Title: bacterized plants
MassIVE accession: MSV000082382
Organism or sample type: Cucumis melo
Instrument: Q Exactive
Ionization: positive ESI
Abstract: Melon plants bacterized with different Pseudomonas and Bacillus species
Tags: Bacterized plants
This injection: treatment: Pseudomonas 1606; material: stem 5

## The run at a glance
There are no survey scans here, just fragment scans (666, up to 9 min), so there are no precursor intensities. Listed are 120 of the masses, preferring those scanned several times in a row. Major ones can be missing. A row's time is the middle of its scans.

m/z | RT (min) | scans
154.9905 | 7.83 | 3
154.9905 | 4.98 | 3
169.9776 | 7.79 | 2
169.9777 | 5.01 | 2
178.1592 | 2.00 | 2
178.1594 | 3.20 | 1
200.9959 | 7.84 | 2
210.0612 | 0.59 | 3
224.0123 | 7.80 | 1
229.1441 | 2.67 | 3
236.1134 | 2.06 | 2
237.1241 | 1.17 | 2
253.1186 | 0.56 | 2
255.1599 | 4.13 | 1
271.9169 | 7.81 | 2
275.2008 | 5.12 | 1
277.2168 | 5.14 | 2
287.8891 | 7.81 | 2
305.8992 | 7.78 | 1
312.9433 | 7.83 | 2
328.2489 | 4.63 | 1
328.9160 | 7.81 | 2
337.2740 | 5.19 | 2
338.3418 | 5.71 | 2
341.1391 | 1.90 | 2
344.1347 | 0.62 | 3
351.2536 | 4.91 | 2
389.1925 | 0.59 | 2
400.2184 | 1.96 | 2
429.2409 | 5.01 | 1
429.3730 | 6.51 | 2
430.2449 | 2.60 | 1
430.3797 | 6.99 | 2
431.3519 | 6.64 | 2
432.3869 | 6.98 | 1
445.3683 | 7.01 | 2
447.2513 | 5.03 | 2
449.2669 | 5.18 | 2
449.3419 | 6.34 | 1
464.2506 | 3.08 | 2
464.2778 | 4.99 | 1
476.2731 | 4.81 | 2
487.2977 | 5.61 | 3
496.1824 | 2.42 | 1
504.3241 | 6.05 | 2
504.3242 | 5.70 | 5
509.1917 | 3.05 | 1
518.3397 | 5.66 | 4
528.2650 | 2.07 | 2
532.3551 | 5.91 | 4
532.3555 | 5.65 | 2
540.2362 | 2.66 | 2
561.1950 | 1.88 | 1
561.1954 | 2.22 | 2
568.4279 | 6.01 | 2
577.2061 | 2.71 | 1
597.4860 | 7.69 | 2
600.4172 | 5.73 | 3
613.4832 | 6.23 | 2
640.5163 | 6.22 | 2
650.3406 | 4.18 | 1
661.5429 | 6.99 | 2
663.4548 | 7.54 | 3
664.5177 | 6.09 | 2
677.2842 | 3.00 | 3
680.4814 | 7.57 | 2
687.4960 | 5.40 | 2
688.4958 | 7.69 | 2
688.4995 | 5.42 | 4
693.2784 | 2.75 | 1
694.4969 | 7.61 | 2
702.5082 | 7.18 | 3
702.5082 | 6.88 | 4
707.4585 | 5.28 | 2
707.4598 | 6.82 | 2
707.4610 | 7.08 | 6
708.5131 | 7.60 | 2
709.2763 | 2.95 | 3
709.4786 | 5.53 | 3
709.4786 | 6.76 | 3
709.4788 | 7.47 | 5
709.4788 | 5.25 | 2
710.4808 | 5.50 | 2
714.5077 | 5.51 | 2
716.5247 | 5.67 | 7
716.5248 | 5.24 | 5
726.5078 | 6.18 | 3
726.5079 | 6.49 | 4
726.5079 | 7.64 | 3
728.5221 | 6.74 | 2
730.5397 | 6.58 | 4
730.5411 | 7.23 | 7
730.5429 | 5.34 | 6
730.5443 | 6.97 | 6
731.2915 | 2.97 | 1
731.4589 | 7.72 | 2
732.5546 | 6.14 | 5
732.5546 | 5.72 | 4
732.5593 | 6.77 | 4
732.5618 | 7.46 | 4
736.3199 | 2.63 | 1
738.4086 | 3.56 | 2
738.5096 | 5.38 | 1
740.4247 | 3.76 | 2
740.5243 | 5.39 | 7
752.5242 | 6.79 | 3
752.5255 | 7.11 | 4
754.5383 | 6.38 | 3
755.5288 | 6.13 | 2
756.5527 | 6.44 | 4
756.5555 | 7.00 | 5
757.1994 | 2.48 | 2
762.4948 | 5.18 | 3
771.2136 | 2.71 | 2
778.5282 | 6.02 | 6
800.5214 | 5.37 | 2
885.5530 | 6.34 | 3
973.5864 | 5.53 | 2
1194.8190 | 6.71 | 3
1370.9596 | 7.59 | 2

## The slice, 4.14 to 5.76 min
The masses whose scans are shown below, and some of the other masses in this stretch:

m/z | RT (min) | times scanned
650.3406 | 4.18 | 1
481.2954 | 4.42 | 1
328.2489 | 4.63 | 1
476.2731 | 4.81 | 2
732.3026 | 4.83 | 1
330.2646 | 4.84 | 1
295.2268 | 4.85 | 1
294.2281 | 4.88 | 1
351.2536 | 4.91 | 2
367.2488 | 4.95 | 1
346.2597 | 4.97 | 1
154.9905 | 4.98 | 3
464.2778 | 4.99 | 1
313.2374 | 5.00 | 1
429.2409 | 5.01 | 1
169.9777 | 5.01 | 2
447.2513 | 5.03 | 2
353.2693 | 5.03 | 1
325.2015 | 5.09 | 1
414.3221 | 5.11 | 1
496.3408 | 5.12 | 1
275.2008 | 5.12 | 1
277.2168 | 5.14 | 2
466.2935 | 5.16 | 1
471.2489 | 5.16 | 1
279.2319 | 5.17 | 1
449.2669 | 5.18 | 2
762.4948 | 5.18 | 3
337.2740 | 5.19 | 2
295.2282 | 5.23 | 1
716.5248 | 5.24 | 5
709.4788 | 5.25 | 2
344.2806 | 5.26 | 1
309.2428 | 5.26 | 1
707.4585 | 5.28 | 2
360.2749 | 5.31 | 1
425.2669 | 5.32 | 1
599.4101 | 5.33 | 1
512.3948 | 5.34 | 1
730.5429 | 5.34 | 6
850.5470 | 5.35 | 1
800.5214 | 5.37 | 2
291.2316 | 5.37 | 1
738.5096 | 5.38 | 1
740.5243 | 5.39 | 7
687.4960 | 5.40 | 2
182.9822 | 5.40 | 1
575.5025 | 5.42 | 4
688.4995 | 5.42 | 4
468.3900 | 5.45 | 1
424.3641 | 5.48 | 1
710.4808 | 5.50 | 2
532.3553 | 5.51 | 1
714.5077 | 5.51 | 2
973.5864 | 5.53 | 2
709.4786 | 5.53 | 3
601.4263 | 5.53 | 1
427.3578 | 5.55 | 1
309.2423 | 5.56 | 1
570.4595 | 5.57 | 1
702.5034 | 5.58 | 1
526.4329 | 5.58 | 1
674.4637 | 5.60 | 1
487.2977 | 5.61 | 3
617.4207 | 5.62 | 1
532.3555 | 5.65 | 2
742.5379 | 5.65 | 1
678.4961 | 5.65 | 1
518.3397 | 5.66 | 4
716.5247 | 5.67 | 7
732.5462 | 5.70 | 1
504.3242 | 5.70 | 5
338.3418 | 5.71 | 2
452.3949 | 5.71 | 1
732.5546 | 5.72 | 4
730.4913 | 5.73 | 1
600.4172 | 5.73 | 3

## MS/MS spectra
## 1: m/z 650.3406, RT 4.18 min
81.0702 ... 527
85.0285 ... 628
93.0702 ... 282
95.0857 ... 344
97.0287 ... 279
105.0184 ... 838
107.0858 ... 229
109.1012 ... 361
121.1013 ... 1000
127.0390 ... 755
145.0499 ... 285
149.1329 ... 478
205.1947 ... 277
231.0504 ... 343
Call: Likely formula C30H48O14 ([M+NH4]+, ion C30H52NO14+).
Peak assignments: m/z 231.0504 C9H11O7+; m/z 205.1947 C15H25+; m/z 149.1329 C11H17+; m/z 145.0499 C6H9O4+; m/z 127.0390 C6H7O3+; m/z 121.1013 C9H13+; m/z 109.1012 C8H13+; m/z 107.0858 C8H11+; m/z 105.0184 C3H5O4+; m/z 97.0287 C5H5O2+; m/z 95.0857 C7H11+; m/z 93.0702 C7H9+; m/z 85.0285 C4H5O2+; m/z 81.0702 C6H9+

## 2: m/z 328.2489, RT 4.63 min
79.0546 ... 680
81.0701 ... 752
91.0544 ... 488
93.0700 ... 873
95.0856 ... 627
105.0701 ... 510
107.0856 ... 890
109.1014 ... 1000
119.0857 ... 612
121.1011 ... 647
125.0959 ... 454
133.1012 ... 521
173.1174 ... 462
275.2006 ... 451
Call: Ion formula C18H34NO4+; adduct and structure open.
Peak assignments: m/z 275.2006 C18H27O2+ (2 H2O + NH3 lost); m/z 173.1174 C9H17O3+; m/z 133.1012 C10H13+; m/z 125.0959 C8H13O+; m/z 121.1011 C9H13+; m/z 119.0857 C9H11+; m/z 109.1014 C8H13+; m/z 107.0856 C8H11+; m/z 105.0701 C8H9+; m/z 95.0856 C7H11+; m/z 93.0700 C7H9+; m/z 91.0544 C7H7+; m/z 81.0701 C6H9+; m/z 79.0546 C6H7+

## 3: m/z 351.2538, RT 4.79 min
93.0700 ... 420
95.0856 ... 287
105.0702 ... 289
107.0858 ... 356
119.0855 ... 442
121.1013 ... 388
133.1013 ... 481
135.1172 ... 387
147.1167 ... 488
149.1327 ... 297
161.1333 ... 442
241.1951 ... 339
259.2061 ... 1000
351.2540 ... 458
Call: Ion formula C21H35O4+; adduct and structure open.
Peak assignments: m/z 351.2540 precursor; m/z 259.2061 C18H27O+ (C3H8O3 lost); m/z 241.1951 C18H25+; m/z 161.1333 C12H17+; m/z 149.1327 C11H17+; m/z 147.1167 C11H15+; m/z 135.1172 C10H15+; m/z 133.1013 C10H13+; m/z 121.1013 C9H13+; m/z 119.0855 C9H11+; m/z 107.0858 C8H11+; m/z 105.0702 C8H9+; m/z 95.0856 C7H11+; m/z 93.0700 C7H9+

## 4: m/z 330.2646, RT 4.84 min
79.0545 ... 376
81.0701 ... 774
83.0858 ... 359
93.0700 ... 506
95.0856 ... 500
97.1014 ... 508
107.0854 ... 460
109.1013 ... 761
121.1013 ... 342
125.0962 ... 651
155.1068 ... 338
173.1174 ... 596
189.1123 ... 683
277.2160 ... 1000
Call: Ion formula C18H36NO4+; adduct and structure open.
Peak assignments: m/z 277.2160 C18H29O2+ (2 H2O + NH3 lost); m/z 189.1123 C9H17O4+; m/z 173.1174 C9H17O3+; m/z 155.1068 C9H15O2+; m/z 125.0962 C8H13O+; m/z 121.1013 C9H13+; m/z 109.1013 C8H13+; m/z 107.0854 C8H11+; m/z 97.1014 C7H13+; m/z 95.0856 C7H11+; m/z 93.0700 C7H9+; m/z 83.0858 C6H11+; m/z 81.0701 C6H9+; m/z 79.0545 C6H7+

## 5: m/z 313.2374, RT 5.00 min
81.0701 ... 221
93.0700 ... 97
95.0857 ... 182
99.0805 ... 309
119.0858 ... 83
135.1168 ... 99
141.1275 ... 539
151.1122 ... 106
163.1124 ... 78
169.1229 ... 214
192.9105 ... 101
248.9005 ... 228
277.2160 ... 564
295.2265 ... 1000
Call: Ion formula C18H33O4+; adduct and structure open.
Peak assignments: m/z 295.2265 C18H31O3+ (H2O lost); m/z 277.2160 C18H29O2+ (2 H2O lost); m/z 169.1229 C10H17O2+; m/z 163.1124 C11H15O+; m/z 151.1122 C10H15O+; m/z 141.1275 C9H17O+; m/z 135.1168 C10H15+; m/z 119.0858 C9H11+; m/z 99.0805 C6H11O+; m/z 95.0857 C7H11+; m/z 93.0700 C7H9+; m/z 81.0701 C6H9+

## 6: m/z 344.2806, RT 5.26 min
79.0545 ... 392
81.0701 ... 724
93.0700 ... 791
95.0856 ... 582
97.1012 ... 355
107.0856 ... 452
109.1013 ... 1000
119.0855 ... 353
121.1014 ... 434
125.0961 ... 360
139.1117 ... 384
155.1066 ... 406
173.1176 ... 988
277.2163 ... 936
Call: Ion formula C19H38NO4+; adduct and structure open. Class: Fatty Acyls.
Peak assignments: m/z 277.2163 C18H29O2+; m/z 173.1176 C9H17O3+; m/z 155.1066 C9H15O2+; m/z 139.1117 C9H15O+; m/z 125.0961 C8H13O+; m/z 121.1014 C9H13+; m/z 119.0855 C9H11+; m/z 109.1013 C8H13+; m/z 107.0856 C8H11+; m/z 97.1012 C7H13+; m/z 95.0856 C7H11+; m/z 93.0700 C7H9+; m/z 81.0701 C6H9+; m/z 79.0545 C6H7+

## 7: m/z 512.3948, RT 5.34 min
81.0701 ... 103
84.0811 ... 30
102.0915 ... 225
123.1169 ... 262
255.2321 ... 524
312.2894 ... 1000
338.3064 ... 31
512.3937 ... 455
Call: Best ion formula, uncertain: C29H54NO6+.
Peak assignments: m/z 512.3937 precursor; m/z 312.2894 C19H38NO2+; m/z 255.2321 C16H31O2+; m/z 123.1169 C9H15+; m/z 102.0915 C5H12NO+; m/z 81.0701 C6H9+

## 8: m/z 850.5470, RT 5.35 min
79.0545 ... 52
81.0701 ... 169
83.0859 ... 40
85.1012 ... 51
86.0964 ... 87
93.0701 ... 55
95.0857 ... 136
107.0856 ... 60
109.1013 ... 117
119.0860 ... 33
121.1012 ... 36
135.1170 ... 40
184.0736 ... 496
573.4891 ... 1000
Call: Ion formula C43H81NO13P+; adduct and structure open. Class: Glycerophospholipids.
Peak assignments: m/z 573.4891 C37H65O4+; m/z 184.0736 C5H15NO4P+; m/z 135.1170 C10H15+; m/z 109.1013 C8H13+; m/z 107.0856 C8H11+; m/z 95.0857 C7H11+; m/z 93.0701 C7H9+; m/z 85.1012 C6H13+; m/z 81.0701 C6H9+; m/z 79.0545 C6H7+

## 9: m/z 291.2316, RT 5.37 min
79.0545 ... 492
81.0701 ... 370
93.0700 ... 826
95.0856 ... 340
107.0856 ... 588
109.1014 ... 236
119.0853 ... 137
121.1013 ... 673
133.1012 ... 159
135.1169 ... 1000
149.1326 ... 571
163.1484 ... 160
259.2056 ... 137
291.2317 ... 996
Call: Ion formula C19H31O2+; adduct and structure open. Class: Fatty Acyls.
Peak assignments: m/z 291.2317 precursor; m/z 259.2056 C18H27O+ (CH4O lost); m/z 163.1484 C12H19+; m/z 149.1326 C11H17+; m/z 135.1169 C10H15+; m/z 133.1012 C10H13+; m/z 121.1013 C9H13+; m/z 119.0853 C9H11+; m/z 109.1014 C8H13+; m/z 107.0856 C8H11+; m/z 95.0856 C7H11+; m/z 93.0700 C7H9+; m/z 81.0701 C6H9+; m/z 79.0545 C6H7+

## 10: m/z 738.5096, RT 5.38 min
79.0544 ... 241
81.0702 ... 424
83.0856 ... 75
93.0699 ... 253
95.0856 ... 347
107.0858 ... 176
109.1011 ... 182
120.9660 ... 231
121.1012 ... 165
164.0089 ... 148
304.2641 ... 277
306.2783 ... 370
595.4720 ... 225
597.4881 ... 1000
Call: PE 36:5, C41H72NO8P, [M+H]+; phosphatidylethanolamine by its class-specific fragments. Only the total of carbons and double bonds is known.
Peak assignments: m/z 597.4881 C39H65O4+; m/z 306.2783 C20H36NO+; m/z 304.2641 C20H34NO+; m/z 121.1012 C9H13+; m/z 109.1011 C8H13+; m/z 107.0858 C8H11+; m/z 95.0856 C7H11+; m/z 93.0699 C7H9+; m/z 83.0856 C6H11+; m/z 81.0702 C6H9+; m/z 79.0544 C6H7+

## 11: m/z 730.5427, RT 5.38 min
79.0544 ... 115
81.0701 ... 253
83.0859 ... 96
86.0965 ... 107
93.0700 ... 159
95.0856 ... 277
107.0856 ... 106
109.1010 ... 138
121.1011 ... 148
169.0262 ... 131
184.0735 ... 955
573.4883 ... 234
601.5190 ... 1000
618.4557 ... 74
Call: phosphatidylcholine; PC 32:2; C40H76NO8P; [M+H]+.
Peak assignments: m/z 601.5190 C39H69O4+; m/z 573.4883 C37H65O4+; m/z 184.0735 C5H15NO4P+; m/z 169.0262 C4H10O5P+; m/z 121.1011 C9H13+; m/z 109.1010 C8H13+; m/z 107.0856 C8H11+; m/z 95.0856 C7H11+; m/z 93.0700 C7H9+; m/z 86.0965 C5H12N+; m/z 83.0859 C6H11+; m/z 81.0701 C6H9+; m/z 79.0544 C6H7+

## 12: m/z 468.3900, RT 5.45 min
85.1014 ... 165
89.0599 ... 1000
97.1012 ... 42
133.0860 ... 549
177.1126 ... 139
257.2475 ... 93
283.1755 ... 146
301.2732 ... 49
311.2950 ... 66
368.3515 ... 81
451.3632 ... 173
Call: Likely formula C24H50O7 ([M+NH4]+, ion C24H54NO7+). Class: Organooxygen compounds.
Peak assignments: m/z 451.3632 C24H51O7+ (NH3 lost); m/z 368.3515 C23H46NO2+; m/z 283.1755 C12H27O7+; m/z 257.2475 C16H33O2+; m/z 97.1012 C7H13+; m/z 85.1014 C6H13+
Chance of each structure for C24H50O7 [M+NH4]+: Hexaethylene glycol monododecyl ether, CCCCCCCCCCCCOCCOCCOCCOCCOCCOCCO, p=38%; CCCCCCCCCCC(C)OCCOCCOCCOCCOCCOCCO (in silico), p=5%; something else, p=57%

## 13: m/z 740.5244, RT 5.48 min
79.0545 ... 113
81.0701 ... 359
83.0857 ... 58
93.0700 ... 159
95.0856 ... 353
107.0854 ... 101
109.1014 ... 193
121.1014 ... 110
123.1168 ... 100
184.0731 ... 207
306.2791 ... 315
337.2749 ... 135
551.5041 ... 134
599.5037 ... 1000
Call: Ion formula C41H75NO8P+; adduct and structure open. Class: Glycerophospholipids.
Peak assignments: m/z 599.5037 C39H67O4+; m/z 551.5041 C35H67O4+; m/z 337.2749 C21H37O3+; m/z 306.2791 C20H36NO+; m/z 184.0731 C5H15NO4P+; m/z 123.1168 C9H15+; m/z 121.1014 C9H13+; m/z 109.1014 C8H13+; m/z 107.0854 C8H11+; m/z 95.0856 C7H11+; m/z 93.0700 C7H9+; m/z 83.0857 C6H11+; m/z 81.0701 C6H9+; m/z 79.0545 C6H7+

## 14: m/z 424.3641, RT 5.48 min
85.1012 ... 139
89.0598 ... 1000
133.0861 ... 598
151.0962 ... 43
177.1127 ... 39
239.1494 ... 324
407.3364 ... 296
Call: [M+NH4]+ of C22H46O6; probably Laureth-5, CCCCCCCCCCCCOCCOCCOCCOCCOCCO or a near isomer. Class: Organooxygen compounds.
Peak assignments: m/z 407.3364 C22H47O6+ (NH3 lost); m/z 239.1494 C10H23O6+; m/z 151.0962 C6H15O4+; m/z 85.1012 C6H13+

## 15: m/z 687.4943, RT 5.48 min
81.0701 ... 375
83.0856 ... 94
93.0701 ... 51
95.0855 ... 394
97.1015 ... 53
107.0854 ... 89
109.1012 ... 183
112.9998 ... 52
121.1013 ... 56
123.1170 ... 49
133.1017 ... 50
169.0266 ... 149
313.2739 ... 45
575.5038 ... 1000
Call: Likely formula C38H71O8P ([M+H]+, ion C38H72O8P+). Class: Glycerophospholipids.
Peak assignments: m/z 575.5038 C37H67O4+; m/z 313.2739 C19H37O3+; m/z 169.0266 C4H10O5P+; m/z 133.1017 C10H13+; m/z 123.1170 C9H15+; m/z 121.1013 C9H13+; m/z 112.9998 CH6O4P+; m/z 109.1012 C8H13+; m/z 107.0854 C8H11+; m/z 97.1015 C7H13+; m/z 95.0855 C7H11+; m/z 93.0701 C7H9+; m/z 83.0856 C6H11+; m/z 81.0701 C6H9+

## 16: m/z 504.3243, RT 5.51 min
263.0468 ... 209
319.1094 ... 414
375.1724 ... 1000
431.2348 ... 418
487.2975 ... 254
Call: [M+NH4]+ of C29H43O4P; best candidate, uncertain: CC(C)(C)c1cc2c(c(C(C)(C)C)c1)OP(=O)(O)Oc1c(cc(C(C)(C)C)cc1C(C)(C)C)C2.
Peak assignments: m/z 487.2975 C29H44O4P+ (NH3 lost); m/z 431.2348 C25H36O4P+ (C4H11N lost); m/z 375.1724 C21H28O4P+; m/z 319.1094 C17H20O4P+; m/z 263.0468 C13H12O4P+
Chance of each structure for C29H43O4P [M+NH4]+: CC(C)(C)c1cc2c(c(C(C)(C)C)c1)OP(=O)(O)Oc1c(cc(C(C)(C)C)cc1C(C)(C)C)C2, p=63%; something else, p=37%

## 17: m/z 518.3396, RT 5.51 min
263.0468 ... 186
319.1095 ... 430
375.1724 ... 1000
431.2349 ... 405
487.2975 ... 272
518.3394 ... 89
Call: Mass differences fit CH5N to 487.2975. Tentative formulas, best first: C30H49NO4P+ 0.35.

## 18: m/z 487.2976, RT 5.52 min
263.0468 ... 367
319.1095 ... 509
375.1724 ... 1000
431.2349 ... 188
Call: [M+H]+ of C29H43O4P; best candidate, uncertain: CC(C)(C)c1cc2c(c(C(C)(C)C)c1)OP(=O)(O)Oc1c(cc(C(C)(C)C)cc1C(C)(C)C)C2. Class: Organic phosphoric acids and derivatives.
Peak assignments: m/z 431.2349 C25H36O4P+ (C4H8 lost); m/z 375.1724 C21H28O4P+; m/z 319.1095 C17H20O4P+; m/z 263.0468 C13H12O4P+
Chance of each structure for C29H43O4P [M+H]+: CC(C)(C)c1cc2c(c(C(C)(C)C)c1)OP(=O)(O)Oc1c(cc(C(C)(C)C)cc1C(C)(C)C)C2, p=54%; CC(C)(C)c1ccc2c(C(C)(C)C)c1Cc1c(C(C)(C)C)ccc(c1C(C)(C)C)OP(=O)(O)O2, p=4%; COP1(=O)Oc2c(cc(C(C)(C)C)cc2C(C)(C)C)-c2cc(C(C)(C)C)cc(C(C)(C)C)c2O1, p=4%; CC(C)(C)c1cc2c(c(C(C)(C)C)c1)Cc1c(cc(C(C)(C)C)cc1C(C)(C)C)OP(=O)(O)O2, p=4%; something else, p=34%

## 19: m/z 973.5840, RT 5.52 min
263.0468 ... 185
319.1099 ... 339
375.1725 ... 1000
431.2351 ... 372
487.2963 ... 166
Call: Elutes with scan 18, and together they fit one molecule, C29H43O4P, as [M+H]+ there and [2M+H]+ here. That would make the ion C58H87O8P2+.
Peak assignments: m/z 431.2351 C25H36O4P+; m/z 375.1725 C21H28O4P+; m/z 319.1099 C17H20O4P+; m/z 263.0468 C13H12O4P+

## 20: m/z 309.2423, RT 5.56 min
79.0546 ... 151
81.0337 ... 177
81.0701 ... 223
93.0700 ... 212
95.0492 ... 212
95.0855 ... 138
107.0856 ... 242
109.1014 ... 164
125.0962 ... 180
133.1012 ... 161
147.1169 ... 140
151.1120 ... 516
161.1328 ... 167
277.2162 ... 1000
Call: Probably FA 18:3;O methyl ester, C19H32O3, as [M+H]+.
Peak assignments: m/z 277.2162 C18H29O2+ (CH4O lost); m/z 161.1328 C12H17+; m/z 151.1120 C10H15O+; m/z 147.1169 C11H15+; m/z 133.1012 C10H13+; m/z 125.0962 C8H13O+; m/z 109.1014 C8H13+; m/z 107.0856 C8H11+; m/z 95.0855 C7H11+; m/z 95.0492 C6H7O+; m/z 93.0700 C7H9+; m/z 81.0701 C6H9+; m/z 81.0337 C5H5O+; m/z 79.0546 C6H7+

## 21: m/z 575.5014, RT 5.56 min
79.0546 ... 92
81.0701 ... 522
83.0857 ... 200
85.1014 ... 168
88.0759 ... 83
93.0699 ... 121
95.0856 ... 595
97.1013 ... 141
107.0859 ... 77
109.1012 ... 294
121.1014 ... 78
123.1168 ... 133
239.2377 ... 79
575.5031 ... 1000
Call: Fragments with one fitting formula: 123.1168 C9H15+, 121.1014 C9H13+, 109.1012 C8H13+, 107.0859 C8H11+, 97.1013 C7H13+, 95.0856 C7H11+, 93.0699 C7H9+, 88.0759 C4H10NO+, 85.1014 C6H13+, 83.0857 C6H11+, 81.0701 C6H9+, 79.0546 C6H7+. Tentative formulas, best first: C32H67N2O6+ 0.16.

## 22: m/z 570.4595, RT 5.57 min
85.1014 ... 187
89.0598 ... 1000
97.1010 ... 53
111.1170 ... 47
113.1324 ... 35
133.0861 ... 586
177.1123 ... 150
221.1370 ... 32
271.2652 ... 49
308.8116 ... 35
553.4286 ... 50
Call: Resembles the [M+NH4]+ spectrum of Polidocanol (CCCCCCCCCCCCOCCOCCOCCOCCOCCOCCOCCOCCOCCO, m/z 600.4681); the precursor differs by -CH2O. Ion C29H64NO9+, neutral C29H60O9. Treat the relationship as a lead only.
Peak assignments: m/z 177.1123 C8H17O4+; m/z 133.0861 C6H13O3+; m/z 113.1324 C8H17+; m/z 111.1170 C8H15+; m/z 97.1010 C7H13+; m/z 89.0598 C4H9O2+; m/z 85.1014 C6H13+

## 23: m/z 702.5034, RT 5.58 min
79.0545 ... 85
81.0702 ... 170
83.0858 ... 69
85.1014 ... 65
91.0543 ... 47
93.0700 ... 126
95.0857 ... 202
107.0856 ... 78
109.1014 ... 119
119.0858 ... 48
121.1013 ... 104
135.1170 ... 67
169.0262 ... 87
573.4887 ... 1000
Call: Fragments with one fitting formula: 135.1170 C10H15+, 121.1013 C9H13+, 109.1014 C8H13+, 107.0856 C8H11+, 95.0857 C7H11+, 93.0700 C7H9+, 85.1014 C6H13+, 83.0858 C6H11+, 81.0702 C6H9+, 79.0545 C6H7+.

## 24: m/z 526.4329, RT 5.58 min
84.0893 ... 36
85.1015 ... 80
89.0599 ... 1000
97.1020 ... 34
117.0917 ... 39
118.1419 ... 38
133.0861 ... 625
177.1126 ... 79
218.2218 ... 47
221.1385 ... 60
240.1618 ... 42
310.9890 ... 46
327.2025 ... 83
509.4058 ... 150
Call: Likely formula C27H56O8 ([M+NH4]+, ion C27H60NO8+).
Peak assignments: m/z 509.4058 C27H57O8+ (NH3 lost); m/z 327.2025 C14H31O8+; m/z 85.1015 C6H13+
Chance of each structure for C27H56O8 [M+NH4]+: CCCCCCCCCCCCCOCCOCCOCCOCCOCCOCCOCCO, p=19%; CCCCCCCCCCCC(C)OCCOCCOCCOCCOCCOCCOCCO (in silico), p=10%; something else, p=71%

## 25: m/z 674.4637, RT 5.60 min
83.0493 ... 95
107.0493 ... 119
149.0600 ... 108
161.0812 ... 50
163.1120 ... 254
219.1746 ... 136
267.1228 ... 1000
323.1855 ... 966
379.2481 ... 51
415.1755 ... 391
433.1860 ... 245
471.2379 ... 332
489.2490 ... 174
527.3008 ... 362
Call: Likely CC(C)(C)c1cc(CCC(=O)OCC(CO)(CO)COC(=O)CCc2cc(C(C)(C)C)c(O)c(C(C)(C)C)c2)cc(C(C)(C)C)c1O (C39H60O8, [M+NH4]+). Class: Benzene and substituted derivatives.
Peak assignments: m/z 489.2490 C27H37O8+; m/z 433.1860 C23H29O8+; m/z 379.2481 C22H35O5+; m/z 323.1855 C18H27O5+; m/z 267.1228 C14H19O5+; m/z 219.1746 C15H23O+; m/z 163.1120 C11H15O+; m/z 161.0812 C7H13O4+; m/z 149.0600 C9H9O2+; m/z 107.0493 C7H7O+ hydroxybenzyl; m/z 83.0493 C5H7O+
Chance of each structure for C39H60O8 [M+NH4]+: CC(C)(C)c1cc(CCC(=O)OCC(CO)(CO)COC(=O)CCc2cc(C(C)(C)C)c(O)c(C(C)(C)C)c2)cc(C(C)(C)C)c1O, p=77%; something else, p=23%

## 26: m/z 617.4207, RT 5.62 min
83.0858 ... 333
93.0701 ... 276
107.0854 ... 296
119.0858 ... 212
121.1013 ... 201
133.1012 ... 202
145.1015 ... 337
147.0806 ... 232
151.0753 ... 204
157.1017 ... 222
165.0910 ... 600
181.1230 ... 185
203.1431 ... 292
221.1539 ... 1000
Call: Likely formula C40H56O5 ([M+H]+, ion C40H57O5+). Class: Prenol lipids.
Peak assignments: m/z 221.1539 C14H21O2+; m/z 203.1431 C14H19O+; m/z 181.1230 C11H17O2+; m/z 165.0910 C10H13O2+; m/z 157.1017 C12H13+; m/z 151.0753 C9H11O2+; m/z 147.0806 C10H11O+; m/z 145.1015 C11H13+; m/z 133.1012 C10H13+; m/z 121.1013 C9H13+; m/z 119.0858 C9H11+; m/z 107.0854 C8H11+; m/z 93.0701 C7H9+; m/z 83.0858 C6H11+

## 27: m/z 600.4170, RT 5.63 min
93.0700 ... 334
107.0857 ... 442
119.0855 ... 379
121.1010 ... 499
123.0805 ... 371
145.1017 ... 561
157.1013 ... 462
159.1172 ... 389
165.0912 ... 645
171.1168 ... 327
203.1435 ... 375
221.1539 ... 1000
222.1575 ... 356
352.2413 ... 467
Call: Fragments with one fitting formula: 171.1168 C13H15+, 159.1172 C12H15+, 157.1013 C12H13+, 145.1017 C11H13+, 123.0805 C8H11O+, 121.1010 C9H13+, 119.0855 C9H11+, 107.0857 C8H11+, 93.0700 C7H9+.

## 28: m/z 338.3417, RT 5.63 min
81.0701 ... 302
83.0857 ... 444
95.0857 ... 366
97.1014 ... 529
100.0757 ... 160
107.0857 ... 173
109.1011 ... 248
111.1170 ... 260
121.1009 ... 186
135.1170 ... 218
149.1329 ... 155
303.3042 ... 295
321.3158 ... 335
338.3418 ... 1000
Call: Likely formula C22H43NO ([M+H]+, ion C22H44NO+). Class: Fatty Acyls.
Peak assignments: m/z 338.3418 precursor; m/z 321.3158 C22H41O+ (NH3 lost); m/z 303.3042 C22H39+ (H2O + NH3 lost); m/z 149.1329 C11H17+; m/z 135.1170 C10H15+; m/z 121.1009 C9H13+; m/z 111.1170 C8H15+; m/z 109.1011 C8H13+; m/z 107.0857 C8H11+; m/z 100.0757 C5H10NO+; m/z 97.1014 C7H13+; m/z 95.0857 C7H11+; m/z 83.0857 C6H11+; m/z 81.0701 C6H9+

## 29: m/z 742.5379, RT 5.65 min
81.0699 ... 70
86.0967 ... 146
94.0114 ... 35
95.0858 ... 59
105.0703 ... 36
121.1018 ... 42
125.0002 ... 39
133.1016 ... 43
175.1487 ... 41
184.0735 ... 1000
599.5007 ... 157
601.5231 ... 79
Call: Ion formula C41H77NO8P+; adduct and structure open. Class: Glycerophospholipids.
Peak assignments: m/z 184.0735 C5H15NO4P+; m/z 175.1487 C13H19+; m/z 133.1016 C10H13+; m/z 121.1018 C9H13+; m/z 95.0858 C7H11+; m/z 86.0967 C5H12N+; m/z 81.0699 C6H9+

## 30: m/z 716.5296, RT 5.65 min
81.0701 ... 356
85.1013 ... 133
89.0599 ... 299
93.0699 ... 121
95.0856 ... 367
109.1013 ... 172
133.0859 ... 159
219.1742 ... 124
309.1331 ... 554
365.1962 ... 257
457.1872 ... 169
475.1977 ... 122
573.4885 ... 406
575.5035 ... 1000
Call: Fragments with one fitting formula: 133.0859 C6H13O3+, 109.1013 C8H13+, 95.0856 C7H11+, 93.0699 C7H9+, 89.0599 C4H9O2+, 85.1013 C6H13+, 81.0701 C6H9+. Often a marker: 133.0859 (polyethylene glycol unit), 89.0599 (polyethylene glycol unit); isomers are possible. Tentative formulas, best first: C39H74NO10+ 0.22.

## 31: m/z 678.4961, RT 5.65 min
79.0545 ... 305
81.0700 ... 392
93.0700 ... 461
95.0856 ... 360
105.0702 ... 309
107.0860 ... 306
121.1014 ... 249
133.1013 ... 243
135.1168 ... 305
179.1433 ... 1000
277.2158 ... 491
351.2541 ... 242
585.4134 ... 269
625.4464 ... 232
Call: Tentative formulas, best first: C39H68NO8+ 0.73. Assuming C39H68NO8+: fragments: 625.4464 C39H61O6+, 585.4134 C36H57O6+, 351.2541 C21H35O4+, 277.2158 C18H29O2+, 179.1433 C12H19O+, 135.1168 C10H15+, 133.1013 C10H13+, 121.1014 C9H13+, 107.0860 C8H11+, 105.0702 C8H9+, 95.0856 C7H11+, 93.0700 C7H9+, 81.0700 C6H9+, 79.0545 C6H7+.

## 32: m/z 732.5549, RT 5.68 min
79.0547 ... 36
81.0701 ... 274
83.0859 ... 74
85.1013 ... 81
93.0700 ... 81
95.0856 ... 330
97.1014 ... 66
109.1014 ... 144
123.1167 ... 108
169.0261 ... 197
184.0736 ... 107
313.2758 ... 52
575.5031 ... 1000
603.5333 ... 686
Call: Likely formula C40H75O8P ([M+NH4]+, ion C40H79NO8P+). Class: Glycerophospholipids.
Peak assignments: m/z 603.5333 C39H71O4+; m/z 575.5031 C37H67O4+; m/z 184.0736 C5H15NO4P+; m/z 169.0261 C4H10O5P+; m/z 123.1167 C9H15+; m/z 109.1014 C8H13+; m/z 97.1014 C7H13+; m/z 95.0856 C7H11+; m/z 93.0700 C7H9+; m/z 85.1013 C6H13+; m/z 83.0859 C6H11+; m/z 81.0701 C6H9+

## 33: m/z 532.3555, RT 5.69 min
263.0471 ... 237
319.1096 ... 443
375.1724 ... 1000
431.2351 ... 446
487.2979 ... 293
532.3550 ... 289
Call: Mass differences fit C2H7N to 487.2979. Tentative formulas, best first: C31H51NO4P+ 0.40.

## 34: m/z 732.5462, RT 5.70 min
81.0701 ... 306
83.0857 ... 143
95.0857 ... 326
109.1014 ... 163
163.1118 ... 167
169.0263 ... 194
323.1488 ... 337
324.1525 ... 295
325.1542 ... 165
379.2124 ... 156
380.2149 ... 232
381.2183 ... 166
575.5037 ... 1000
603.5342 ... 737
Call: Best ion formula, uncertain: C40H77NO8P+. The selected precursor is its M+2 isotope peak.

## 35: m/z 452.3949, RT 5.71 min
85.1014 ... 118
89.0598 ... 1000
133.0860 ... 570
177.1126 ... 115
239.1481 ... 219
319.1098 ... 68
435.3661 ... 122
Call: [M+NH4]+ of C24H50O6; probably CCCCCCCCCCCCCCOCCOCCOCCOCCOCCO or a near isomer. Class: Organooxygen compounds.
Peak assignments: m/z 85.1014 C6H13+

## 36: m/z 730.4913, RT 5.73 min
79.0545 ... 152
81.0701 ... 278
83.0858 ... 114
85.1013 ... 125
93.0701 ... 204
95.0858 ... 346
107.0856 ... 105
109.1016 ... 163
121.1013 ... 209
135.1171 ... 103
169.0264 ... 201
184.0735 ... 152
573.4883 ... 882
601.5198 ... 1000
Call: Fragments with one fitting formula: 135.1171 C10H15+, 121.1013 C9H13+, 109.1016 C8H13+, 107.0856 C8H11+, 95.0858 C7H11+, 93.0701 C7H9+, 85.1013 C6H13+, 83.0858 C6H11+, 81.0701 C6H9+, 79.0545 C6H7+.

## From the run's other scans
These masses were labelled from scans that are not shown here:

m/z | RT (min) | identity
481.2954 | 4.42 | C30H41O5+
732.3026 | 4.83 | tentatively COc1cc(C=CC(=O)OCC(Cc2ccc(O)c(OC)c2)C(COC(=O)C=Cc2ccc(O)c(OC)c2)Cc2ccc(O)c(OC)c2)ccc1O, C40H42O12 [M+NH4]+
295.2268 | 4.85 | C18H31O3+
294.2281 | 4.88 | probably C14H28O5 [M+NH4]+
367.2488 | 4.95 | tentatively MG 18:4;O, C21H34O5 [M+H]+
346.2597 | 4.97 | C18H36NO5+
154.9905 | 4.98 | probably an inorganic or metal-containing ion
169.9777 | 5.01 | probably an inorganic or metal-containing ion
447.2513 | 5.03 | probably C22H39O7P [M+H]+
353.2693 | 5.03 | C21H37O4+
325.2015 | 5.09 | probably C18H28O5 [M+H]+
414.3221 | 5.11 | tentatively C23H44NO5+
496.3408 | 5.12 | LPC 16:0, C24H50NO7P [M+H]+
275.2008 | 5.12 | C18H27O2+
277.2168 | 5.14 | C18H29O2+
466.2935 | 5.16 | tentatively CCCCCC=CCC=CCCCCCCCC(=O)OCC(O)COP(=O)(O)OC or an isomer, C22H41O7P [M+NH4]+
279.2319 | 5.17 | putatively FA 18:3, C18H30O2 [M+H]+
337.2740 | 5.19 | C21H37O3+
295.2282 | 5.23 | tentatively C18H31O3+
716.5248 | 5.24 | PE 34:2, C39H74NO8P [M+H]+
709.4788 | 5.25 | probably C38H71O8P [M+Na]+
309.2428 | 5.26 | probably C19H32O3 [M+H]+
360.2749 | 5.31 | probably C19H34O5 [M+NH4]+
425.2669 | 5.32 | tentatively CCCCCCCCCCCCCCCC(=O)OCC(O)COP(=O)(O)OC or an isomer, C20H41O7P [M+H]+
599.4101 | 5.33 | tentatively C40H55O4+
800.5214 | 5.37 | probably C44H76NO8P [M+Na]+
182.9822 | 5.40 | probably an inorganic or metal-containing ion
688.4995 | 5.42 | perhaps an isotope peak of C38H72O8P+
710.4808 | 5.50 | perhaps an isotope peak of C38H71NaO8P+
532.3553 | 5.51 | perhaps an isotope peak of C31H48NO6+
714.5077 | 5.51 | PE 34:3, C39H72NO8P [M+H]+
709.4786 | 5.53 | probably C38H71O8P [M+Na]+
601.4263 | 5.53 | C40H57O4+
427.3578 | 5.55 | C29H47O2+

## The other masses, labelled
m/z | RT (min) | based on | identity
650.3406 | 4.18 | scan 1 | probably C30H48O14 [M+NH4]+
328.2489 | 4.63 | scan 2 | C18H34NO4+
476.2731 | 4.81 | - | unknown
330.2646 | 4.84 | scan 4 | C18H36NO4+
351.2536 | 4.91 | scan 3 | C21H35O4+
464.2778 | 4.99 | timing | probably [M+NH4]+ of the molecule that gives 447.2513 (C22H39O7P)
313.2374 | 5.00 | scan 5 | C18H33O4+
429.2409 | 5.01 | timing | probably [M+H-H2O]+ of the molecule that gives 447.2513 (C22H39O7P)
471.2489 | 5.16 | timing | probably [M+Na]+ of the molecule that gives 466.2935 (tentatively CCCCCC=CCC=CCCCCCCCC(=O)OCC(O)COP(=O)(O)OC or an isomer)
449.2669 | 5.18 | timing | probably [M+H]+ of the molecule that gives 466.2935 (tentatively CCCCCC=CCC=CCCCCCCCC(=O)OCC(O)COP(=O)(O)OC or an isomer)
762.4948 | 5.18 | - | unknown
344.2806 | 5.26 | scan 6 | C19H38NO4+
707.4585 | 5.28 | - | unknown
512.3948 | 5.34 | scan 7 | tentatively C29H54NO6+
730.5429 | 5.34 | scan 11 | PC 32:2, C40H76NO8P [M+H]+
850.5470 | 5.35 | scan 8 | C43H81NO13P+
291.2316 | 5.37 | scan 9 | C19H31O2+
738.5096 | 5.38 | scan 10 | PE 36:5, C41H72NO8P [M+H]+
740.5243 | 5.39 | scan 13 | C41H75NO8P+
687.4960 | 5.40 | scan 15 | probably C38H71O8P [M+H]+
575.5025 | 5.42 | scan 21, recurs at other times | unknown (perhaps background, or a peak's tail)
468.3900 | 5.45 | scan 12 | probably C24H50O7 [M+NH4]+
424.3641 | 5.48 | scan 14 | likely Laureth-5 or an isomer, C22H46O6 [M+NH4]+, usually a lab contaminant
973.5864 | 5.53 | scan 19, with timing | probably [2M+H]+ of the molecule that gives 487.2977 (C29H43O4P), usually a lab contaminant
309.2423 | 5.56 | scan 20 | likely FA 18:3;O methyl ester, C19H32O3 [M+H]+
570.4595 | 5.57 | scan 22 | probably C29H60O9 [M+NH4]+
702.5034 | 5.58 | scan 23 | unknown
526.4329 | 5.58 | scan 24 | probably C27H56O8 [M+NH4]+
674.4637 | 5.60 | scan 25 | likely CC(C)(C)c1cc(CCC(=O)OCC(CO)(CO)COC(=O)CCc2cc(C(C)(C)C)c(O)c(C(C)(C)C)c2)cc(C(C)(C)C)c1O, C39H60O8 [M+NH4]+, usually a lab contaminant
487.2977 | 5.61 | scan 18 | tentatively CC(C)(C)c1cc2c(c(C(C)(C)C)c1)OP(=O)(O)Oc1c(cc(C(C)(C)C)cc1C(C)(C)C)C2, C29H43O4P [M+H]+, usually a lab contaminant
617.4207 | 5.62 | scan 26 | probably C40H56O5 [M+H]+
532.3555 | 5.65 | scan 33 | unknown
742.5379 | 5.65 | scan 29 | C41H77NO8P+
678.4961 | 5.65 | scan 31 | unknown
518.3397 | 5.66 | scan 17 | unknown
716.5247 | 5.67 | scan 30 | unknown
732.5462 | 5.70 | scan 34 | perhaps an isotope peak of C40H77NO8P+
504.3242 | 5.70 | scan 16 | tentatively CC(C)(C)c1cc2c(c(C(C)(C)C)c1)OP(=O)(O)Oc1c(cc(C(C)(C)C)cc1C(C)(C)C)C2, C29H43O4P [M+NH4]+, usually a lab contaminant
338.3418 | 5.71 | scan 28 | probably C22H43NO [M+H]+
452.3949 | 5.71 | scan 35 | likely CCCCCCCCCCCCCCOCCOCCOCCOCCOCCO or an isomer, C24H50O6 [M+NH4]+, usually a lab contaminant
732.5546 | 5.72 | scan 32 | probably C40H75O8P [M+NH4]+
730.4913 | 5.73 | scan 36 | unknown
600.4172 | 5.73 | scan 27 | unknown

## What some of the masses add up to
- At 5.03 min, 3 masses probably come from one molecule, C22H39O7P: 447.2513 [M+H]+, 464.2778 [M+NH4]+ and 429.2409 [M+H-H2O]+.
- At 5.16 min, 3 masses probably come from one molecule, tentatively CCCCCC=CCC=CCCCCCCCC(=O)OCC(O)COP(=O)(O)OC or an isomer (C22H41O7P): 466.2935 [M+NH4]+, 449.2669 [M+H]+ and 471.2489 [M+Na]+.
- At 5.61 min, 2 masses probably come from one molecule, tentatively CC(C)(C)c1cc2c(c(C(C)(C)C)c1)OP(=O)(O)Oc1c(cc(C(C)(C)C)cc1C(C)(C)C)C2 (C29H43O4P), usually a lab contaminant: 487.2977 [M+H]+ and 973.5864 [2M+H]+.